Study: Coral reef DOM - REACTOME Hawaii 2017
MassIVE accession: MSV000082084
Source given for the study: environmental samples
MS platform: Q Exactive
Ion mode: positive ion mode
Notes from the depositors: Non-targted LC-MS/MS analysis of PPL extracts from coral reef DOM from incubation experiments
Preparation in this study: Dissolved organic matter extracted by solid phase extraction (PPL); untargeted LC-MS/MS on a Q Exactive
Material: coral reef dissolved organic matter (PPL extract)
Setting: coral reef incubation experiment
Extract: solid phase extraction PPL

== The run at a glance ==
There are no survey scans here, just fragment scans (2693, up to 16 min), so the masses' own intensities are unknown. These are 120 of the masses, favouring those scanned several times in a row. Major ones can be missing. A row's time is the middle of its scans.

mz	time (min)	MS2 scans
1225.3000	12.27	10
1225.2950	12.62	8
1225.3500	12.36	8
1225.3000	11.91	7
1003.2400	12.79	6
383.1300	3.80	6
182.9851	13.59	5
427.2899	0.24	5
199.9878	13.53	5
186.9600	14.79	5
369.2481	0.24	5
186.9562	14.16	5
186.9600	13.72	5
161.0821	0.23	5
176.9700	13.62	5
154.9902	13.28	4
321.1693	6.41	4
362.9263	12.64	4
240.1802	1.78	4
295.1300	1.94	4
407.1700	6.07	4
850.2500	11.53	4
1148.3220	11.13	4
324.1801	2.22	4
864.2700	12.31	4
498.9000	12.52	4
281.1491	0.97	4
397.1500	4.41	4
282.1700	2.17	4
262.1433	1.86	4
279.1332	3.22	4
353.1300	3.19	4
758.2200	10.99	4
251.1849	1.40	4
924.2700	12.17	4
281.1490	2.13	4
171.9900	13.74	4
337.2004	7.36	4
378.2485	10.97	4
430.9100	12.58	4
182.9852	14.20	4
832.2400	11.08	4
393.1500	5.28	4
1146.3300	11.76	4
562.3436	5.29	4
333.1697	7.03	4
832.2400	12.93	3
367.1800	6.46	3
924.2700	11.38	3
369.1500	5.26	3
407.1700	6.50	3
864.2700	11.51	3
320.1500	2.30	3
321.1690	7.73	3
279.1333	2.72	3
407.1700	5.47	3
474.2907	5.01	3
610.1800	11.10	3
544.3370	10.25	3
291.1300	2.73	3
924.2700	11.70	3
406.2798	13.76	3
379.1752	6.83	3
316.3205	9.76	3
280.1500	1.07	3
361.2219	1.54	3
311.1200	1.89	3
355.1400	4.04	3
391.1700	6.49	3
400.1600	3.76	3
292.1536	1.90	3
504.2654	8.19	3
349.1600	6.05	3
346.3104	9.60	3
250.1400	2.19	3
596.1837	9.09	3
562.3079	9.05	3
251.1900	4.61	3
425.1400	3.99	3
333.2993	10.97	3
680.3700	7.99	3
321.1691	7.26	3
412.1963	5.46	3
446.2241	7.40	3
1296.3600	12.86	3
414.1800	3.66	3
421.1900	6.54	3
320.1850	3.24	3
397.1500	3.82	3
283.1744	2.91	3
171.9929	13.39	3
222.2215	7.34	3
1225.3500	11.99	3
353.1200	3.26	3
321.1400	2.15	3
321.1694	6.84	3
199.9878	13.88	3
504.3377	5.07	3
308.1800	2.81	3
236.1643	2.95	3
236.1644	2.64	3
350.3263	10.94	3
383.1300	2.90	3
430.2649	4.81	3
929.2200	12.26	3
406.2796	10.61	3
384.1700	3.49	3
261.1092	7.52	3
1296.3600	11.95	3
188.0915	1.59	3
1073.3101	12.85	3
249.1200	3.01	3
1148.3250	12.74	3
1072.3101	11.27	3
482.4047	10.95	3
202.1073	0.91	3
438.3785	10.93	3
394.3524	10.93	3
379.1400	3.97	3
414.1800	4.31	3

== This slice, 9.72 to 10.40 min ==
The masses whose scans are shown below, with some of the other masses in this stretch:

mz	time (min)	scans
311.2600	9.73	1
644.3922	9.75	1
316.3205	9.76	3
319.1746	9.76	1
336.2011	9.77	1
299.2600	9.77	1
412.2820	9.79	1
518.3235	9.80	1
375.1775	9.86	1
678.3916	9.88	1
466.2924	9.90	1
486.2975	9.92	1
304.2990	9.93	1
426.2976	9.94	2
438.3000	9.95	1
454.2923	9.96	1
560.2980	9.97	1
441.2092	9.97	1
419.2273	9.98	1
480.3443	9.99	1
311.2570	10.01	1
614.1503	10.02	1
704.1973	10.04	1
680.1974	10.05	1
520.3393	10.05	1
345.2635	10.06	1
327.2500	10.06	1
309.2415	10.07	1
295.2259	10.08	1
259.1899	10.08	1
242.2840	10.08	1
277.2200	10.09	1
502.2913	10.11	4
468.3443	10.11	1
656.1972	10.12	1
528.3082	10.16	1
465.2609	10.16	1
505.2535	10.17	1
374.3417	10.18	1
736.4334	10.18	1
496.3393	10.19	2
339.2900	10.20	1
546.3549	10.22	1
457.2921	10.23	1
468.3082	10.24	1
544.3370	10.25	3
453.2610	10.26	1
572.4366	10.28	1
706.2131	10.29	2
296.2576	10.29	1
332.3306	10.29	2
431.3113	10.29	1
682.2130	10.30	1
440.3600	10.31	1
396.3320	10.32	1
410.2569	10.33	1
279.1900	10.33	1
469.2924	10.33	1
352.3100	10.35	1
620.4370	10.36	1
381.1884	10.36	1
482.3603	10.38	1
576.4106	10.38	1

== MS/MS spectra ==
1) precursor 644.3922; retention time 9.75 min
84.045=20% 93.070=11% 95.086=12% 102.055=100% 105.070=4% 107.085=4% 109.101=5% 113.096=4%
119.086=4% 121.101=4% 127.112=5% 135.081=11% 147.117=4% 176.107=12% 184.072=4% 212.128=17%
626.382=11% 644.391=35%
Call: Small ions: 135.081 C9H11O+, 102.055 C4H8NO2+, 95.086 C7H11+, 93.070 C7H9+, 84.045 C4H6NO+.

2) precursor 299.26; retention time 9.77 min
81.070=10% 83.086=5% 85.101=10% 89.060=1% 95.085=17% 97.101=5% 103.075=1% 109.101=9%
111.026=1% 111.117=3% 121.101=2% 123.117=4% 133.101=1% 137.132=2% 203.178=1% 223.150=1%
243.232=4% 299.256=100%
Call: Small ions: 109.101 C8H13+, 97.101 C7H13+, 95.085 C7H11+, 89.060 C4H9O2+, 85.101 C6H13+, 83.086 C6H11+, 81.070 C6H9+.

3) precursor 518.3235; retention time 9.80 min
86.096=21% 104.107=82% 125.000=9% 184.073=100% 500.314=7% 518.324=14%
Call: lysophosphatidylcholine; LPC 18:3; C26H48NO7P; [M+H]+.
Peak formulas, by exact mass: 86.096 C5H12N+; 104.107 C5H14NO+; 125.000 C2H6O4P+; 184.073 C5H15NO4P+; 500.314 C26H47NO6P+ (H2O lost); 518.324 C26H49NO7P+ precursor

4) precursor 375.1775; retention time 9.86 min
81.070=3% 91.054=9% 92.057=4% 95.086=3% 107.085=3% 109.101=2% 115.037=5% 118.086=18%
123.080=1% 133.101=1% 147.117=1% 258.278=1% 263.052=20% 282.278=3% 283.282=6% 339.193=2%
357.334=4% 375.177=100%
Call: Small ions: 147.117 C11H15+, 133.101 C10H13+, 123.080 C8H11O+, 118.086 C5H12NO2+, 109.101 C8H13+, 107.085 C8H11+, 95.086 C7H11+, 91.054 C7H7+, 81.070 C6H9+.

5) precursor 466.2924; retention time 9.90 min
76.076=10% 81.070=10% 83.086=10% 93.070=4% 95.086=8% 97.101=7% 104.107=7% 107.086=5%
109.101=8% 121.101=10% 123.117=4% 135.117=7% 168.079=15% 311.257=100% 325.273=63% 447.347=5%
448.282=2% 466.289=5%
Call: LPE 17:1, C22H44NO7P, [M+H]+; lysophosphatidylethanolamine by its class-specific fragments.
Peak formulas, by exact mass: 76.076 C3H10NO+; 81.070 C6H9+; 83.086 C6H11+; 95.086 C7H11+; 97.101 C7H13+; 107.086 C8H11+; 109.101 C8H13+; 121.101 C9H13+; 135.117 C10H15+; 168.079 C5H15NO3P+; 311.257 C19H35O3+; 325.273 C20H37O3+; 466.289 C22H45NO7P+ precursor

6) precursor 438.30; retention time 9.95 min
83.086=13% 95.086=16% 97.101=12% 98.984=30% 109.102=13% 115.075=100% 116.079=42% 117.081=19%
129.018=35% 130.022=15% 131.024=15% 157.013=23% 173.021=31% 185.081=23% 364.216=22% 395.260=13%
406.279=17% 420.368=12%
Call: Small ions: 157.013 C6H5O5+, 129.018 C5H5O4+, 115.075 C6H11O2+, 109.102 C8H13+, 97.101 C7H13+, 95.086 C7H11+, 83.086 C6H11+.

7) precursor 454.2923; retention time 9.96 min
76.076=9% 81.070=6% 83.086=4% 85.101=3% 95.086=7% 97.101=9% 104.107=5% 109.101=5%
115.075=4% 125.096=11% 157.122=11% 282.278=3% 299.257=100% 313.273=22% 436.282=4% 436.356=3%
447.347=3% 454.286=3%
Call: Small ions: 157.122 C9H17O2+, 125.096 C8H13O+, 97.101 C7H13+, 95.086 C7H11+, 81.070 C6H9+, 76.076 C3H10NO+.

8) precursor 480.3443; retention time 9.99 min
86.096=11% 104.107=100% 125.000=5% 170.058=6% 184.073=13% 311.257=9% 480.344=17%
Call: Small ions: 104.107 C5H14NO+, 86.096 C5H12N+. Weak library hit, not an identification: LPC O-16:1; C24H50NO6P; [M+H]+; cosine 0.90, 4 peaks.

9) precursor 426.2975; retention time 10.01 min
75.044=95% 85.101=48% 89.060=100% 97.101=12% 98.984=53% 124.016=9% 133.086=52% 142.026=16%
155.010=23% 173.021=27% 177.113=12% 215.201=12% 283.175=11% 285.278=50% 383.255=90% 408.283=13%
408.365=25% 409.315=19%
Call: Small ions: 133.086 C6H13O3+, 97.101 C7H13+, 89.060 C4H9O2+, 85.101 C6H13+, 75.044 C3H7O2+.

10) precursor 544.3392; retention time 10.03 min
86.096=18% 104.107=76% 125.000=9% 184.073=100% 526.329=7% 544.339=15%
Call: lysophosphatidylcholine; LPC 20:4; C28H50NO7P; [M+H]+. The chain is known only by its carbons and double bonds.
Peak formulas, by exact mass: 86.096 C5H12N+; 104.107 C5H14NO+; 125.000 C2H6O4P+; 184.073 C5H15NO4P+; 526.329 C28H49NO6P+ (H2O lost); 544.339 C28H51NO7P+ precursor

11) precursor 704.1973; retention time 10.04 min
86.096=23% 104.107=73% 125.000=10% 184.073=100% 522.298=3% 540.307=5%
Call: Small ions: 104.107 C5H14NO+, 86.096 C5H12N+.

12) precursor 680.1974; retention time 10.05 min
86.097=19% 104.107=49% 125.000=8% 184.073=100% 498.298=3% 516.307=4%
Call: Small ions: 104.107 C5H14NO+, 86.097 C5H12N+.

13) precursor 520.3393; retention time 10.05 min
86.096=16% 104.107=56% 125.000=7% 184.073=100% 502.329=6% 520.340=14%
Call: [M+H]+ of LPC 18:2, C26H50NO7P (rule-based lipid annotation).
Peak formulas, by exact mass: 86.096 C5H12N+; 104.107 C5H14NO+; 125.000 C2H6O4P+; 184.073 C5H15NO4P+; 502.329 C26H49NO6P+ (H2O lost); 520.340 C26H51NO7P+ precursor

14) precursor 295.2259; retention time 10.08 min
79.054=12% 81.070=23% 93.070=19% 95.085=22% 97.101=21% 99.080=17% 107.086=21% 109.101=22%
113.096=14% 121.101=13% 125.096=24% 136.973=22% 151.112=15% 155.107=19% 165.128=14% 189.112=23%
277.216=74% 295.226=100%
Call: Small ions: 165.128 C11H17O+, 155.107 C9H15O2+, 151.112 C10H15O+, 125.096 C8H13O+, 121.101 C9H13+, 113.096 C7H13O+, 109.101 C8H13+, 107.086 C8H11+, 99.080 C6H11O+, 97.101 C7H13+, 95.085 C7H11+, 93.070 C7H9+, 81.070 C6H9+, 79.054 C6H7+.

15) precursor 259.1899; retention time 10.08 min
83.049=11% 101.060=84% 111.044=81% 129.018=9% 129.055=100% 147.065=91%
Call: dibutyladipate, C14H26O4, [M+H]+, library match (level 2). SMILES O=C(CCCCC(=O)OCCCC)OCCCC.
Peak formulas, by exact mass: 83.049 C5H7O+; 101.060 C5H9O2+; 111.044 C6H7O2+; 129.055 C6H9O3+; 147.065 C6H11O4+

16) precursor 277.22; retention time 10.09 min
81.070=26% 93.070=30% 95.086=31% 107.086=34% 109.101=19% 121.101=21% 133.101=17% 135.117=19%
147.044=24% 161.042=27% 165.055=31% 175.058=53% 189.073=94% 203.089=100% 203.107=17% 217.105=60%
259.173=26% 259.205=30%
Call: No confident match or formula.

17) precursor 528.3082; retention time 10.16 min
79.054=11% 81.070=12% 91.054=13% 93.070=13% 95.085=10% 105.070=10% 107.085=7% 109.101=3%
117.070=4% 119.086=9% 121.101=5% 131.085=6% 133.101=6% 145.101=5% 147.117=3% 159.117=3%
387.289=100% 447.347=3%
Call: Level 3: LPE 22:5 | C27H46NO7P | [M+H]+. Double-bond position and branching are not determined.
Peak formulas, by exact mass: 79.054 C6H7+; 81.070 C6H9+; 91.054 C7H7+; 93.070 C7H9+; 95.085 C7H11+; 105.070 C8H9+; 107.085 C8H11+; 117.070 C9H9+; 119.086 C9H11+; 121.101 C9H13+; 131.085 C10H11+; 133.101 C10H13+; 145.101 C11H13+; 387.289 C25H39O3+

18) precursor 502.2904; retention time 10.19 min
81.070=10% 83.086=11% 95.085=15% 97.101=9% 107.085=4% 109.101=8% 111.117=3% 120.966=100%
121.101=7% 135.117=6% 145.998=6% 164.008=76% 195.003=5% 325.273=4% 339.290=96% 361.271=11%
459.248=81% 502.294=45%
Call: Small ions: 135.117 C10H15+, 121.101 C9H13+, 109.101 C8H13+, 97.101 C7H13+, 95.085 C7H11+, 83.086 C6H11+, 81.070 C6H9+.

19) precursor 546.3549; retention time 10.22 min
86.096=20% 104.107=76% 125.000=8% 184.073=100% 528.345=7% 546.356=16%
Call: Level 3: LPC 20:3 | C28H52NO7P | [M+H]+. The chain is known only by its carbons and double bonds.
Peak formulas, by exact mass: 86.096 C5H12N+; 104.107 C5H14NO+; 125.000 C2H6O4P+; 184.073 C5H15NO4P+; 528.345 C28H51NO6P+ (H2O lost); 546.356 C28H53NO7P+ precursor

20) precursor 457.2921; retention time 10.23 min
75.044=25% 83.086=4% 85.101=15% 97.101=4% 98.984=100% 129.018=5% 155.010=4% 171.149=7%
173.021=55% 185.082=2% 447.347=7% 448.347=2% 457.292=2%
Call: Small ions: 171.149 C9H19N2O+, 129.018 C5H5O4+, 85.101 C6H13+, 75.044 C3H7O2+.

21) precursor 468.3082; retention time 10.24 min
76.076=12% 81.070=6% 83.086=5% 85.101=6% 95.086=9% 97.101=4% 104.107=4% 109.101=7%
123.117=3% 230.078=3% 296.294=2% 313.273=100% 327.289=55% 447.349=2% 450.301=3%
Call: Lipid: LPE 17:0 (C22H46NO7P, [M+H]+).
Peak formulas, by exact mass: 76.076 C3H10NO+; 81.070 C6H9+; 83.086 C6H11+; 85.101 C6H13+; 95.086 C7H11+; 109.101 C8H13+; 313.273 C19H37O3+; 327.289 C20H39O3+

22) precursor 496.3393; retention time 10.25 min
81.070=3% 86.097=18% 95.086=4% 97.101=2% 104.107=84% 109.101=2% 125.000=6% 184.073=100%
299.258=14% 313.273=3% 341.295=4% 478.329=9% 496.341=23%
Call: Fragments are those of a lysophosphatidylcholine. Mass fits LPC 16:0, C24H50NO7P, as [M+H]+.
Peak formulas, by exact mass: 86.097 C5H12N+; 95.086 C7H11+; 104.107 C5H14NO+; 125.000 C2H6O4P+; 184.073 C5H15NO4P+; 299.258 C18H35O3+; 478.329 C24H49NO6P+ (H2O lost); 496.341 C24H51NO7P+ precursor

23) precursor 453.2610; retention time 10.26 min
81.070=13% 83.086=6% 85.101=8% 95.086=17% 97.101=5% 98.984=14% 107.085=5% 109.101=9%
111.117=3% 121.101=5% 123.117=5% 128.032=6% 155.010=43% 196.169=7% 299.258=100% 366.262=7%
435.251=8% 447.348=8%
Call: Small ions: 123.117 C9H15+, 109.101 C8H13+, 97.101 C7H13+, 95.086 C7H11+, 85.101 C6H13+, 83.086 C6H11+, 81.070 C6H9+.

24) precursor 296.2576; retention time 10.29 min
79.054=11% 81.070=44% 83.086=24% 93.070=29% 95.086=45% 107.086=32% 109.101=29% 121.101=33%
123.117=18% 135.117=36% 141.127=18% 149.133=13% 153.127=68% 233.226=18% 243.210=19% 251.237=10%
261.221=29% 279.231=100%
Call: Small ions: 153.127 C10H17O+, 149.133 C11H17+, 141.127 C9H17O+, 135.117 C10H15+, 123.117 C9H15+, 121.101 C9H13+, 109.101 C8H13+, 107.086 C8H11+, 95.086 C7H11+, 93.070 C7H9+, 83.086 C6H11+, 81.070 C6H9+, 79.054 C6H7+.

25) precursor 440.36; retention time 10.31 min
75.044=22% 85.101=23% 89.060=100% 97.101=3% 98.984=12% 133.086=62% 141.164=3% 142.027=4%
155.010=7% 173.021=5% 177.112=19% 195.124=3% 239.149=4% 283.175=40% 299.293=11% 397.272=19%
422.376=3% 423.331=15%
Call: Small ions: 133.086 C6H13O3+, 89.060 C4H9O2+, 85.101 C6H13+, 75.044 C3H7O2+.

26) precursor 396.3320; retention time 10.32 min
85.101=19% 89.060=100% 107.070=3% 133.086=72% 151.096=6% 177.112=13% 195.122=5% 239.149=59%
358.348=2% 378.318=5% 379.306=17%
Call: Small ions: 151.096 C6H15O4+, 133.086 C6H13O3+, 89.060 C4H9O2+, 85.101 C6H13+.

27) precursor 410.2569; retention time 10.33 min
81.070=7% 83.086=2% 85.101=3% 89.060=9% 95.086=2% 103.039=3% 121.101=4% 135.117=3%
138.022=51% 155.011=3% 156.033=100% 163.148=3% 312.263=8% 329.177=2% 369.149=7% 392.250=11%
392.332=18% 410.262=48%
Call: Small ions: 89.060 C4H9O2+, 81.070 C6H9+.

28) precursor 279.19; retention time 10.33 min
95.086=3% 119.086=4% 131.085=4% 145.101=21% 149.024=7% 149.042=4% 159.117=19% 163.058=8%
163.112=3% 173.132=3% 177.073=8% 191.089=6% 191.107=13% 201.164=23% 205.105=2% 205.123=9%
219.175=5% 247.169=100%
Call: Small ions: 159.117 C12H15+, 145.101 C11H13+.

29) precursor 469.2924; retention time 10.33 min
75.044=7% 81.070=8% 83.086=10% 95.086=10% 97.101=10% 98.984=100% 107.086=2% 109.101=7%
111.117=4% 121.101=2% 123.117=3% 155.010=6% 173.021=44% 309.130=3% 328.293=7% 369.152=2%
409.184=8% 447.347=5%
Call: Small ions: 109.101 C8H13+, 97.101 C7H13+, 95.086 C7H11+, 83.086 C6H11+, 81.070 C6H9+, 75.044 C3H7O2+.

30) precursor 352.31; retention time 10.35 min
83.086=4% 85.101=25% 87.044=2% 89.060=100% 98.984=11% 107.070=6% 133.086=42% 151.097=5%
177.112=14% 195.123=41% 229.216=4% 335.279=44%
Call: Small ions: 151.097 C6H15O4+, 133.086 C6H13O3+, 107.070 C4H11O3+, 89.060 C4H9O2+, 85.101 C6H13+.

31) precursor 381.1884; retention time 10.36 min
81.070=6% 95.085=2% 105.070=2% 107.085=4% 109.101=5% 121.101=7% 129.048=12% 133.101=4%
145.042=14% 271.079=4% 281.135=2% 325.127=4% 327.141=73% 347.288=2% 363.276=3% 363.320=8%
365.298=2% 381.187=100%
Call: Small ions: 133.101 C10H13+, 121.101 C9H13+, 109.101 C8H13+, 107.085 C8H11+, 81.070 C6H9+.

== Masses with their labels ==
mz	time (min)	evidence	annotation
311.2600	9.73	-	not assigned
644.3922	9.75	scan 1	not assigned
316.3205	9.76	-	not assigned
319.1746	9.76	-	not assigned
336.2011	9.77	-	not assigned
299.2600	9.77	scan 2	not assigned
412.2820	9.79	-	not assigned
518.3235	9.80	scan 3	LPC 18:3, C26H48NO7P [M+H]+
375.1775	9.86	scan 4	not assigned
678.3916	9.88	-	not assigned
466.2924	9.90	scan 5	LPE 17:1, C22H44NO7P [M+H]+
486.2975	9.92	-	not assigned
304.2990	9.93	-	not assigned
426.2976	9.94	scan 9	not assigned
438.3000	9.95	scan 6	not assigned
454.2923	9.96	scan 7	not assigned
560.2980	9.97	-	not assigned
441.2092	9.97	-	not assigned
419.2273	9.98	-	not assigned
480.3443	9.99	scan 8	not assigned
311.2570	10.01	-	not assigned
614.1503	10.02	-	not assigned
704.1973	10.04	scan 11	not assigned
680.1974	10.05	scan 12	not assigned
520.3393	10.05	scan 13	LPC 18:2, C26H50NO7P [M+H]+
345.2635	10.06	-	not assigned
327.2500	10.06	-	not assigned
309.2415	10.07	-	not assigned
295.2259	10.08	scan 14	not assigned
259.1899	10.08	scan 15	putatively dibutyladipate, C14H26O4 [M+H]+, usually a lab contaminant
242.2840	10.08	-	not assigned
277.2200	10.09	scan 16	not assigned
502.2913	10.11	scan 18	not assigned
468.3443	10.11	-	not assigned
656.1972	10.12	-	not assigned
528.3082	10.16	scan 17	LPE 22:5, C27H46NO7P [M+H]+
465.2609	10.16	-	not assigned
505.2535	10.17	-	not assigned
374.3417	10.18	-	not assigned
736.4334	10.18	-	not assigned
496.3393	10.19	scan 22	LPC 16:0, C24H50NO7P [M+H]+
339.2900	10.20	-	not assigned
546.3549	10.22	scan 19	LPC 20:3, C28H52NO7P [M+H]+
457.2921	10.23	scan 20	not assigned
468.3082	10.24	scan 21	LPE 17:0, C22H46NO7P [M+H]+
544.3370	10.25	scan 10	LPC 20:4, C28H50NO7P [M+H]+
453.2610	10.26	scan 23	not assigned
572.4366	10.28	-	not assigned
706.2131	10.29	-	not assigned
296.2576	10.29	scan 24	not assigned
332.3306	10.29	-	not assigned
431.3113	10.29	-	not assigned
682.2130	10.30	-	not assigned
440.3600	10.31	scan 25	not assigned
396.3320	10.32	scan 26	not assigned
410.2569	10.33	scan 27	not assigned
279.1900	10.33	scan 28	not assigned
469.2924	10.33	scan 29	not assigned
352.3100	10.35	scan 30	not assigned
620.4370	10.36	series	likely a PEG-type polymer or detergent, in a series with steps of C2H4O
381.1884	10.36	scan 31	not assigned
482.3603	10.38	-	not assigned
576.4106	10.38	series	likely a PEG-type polymer or detergent, in a series with steps of C2H4O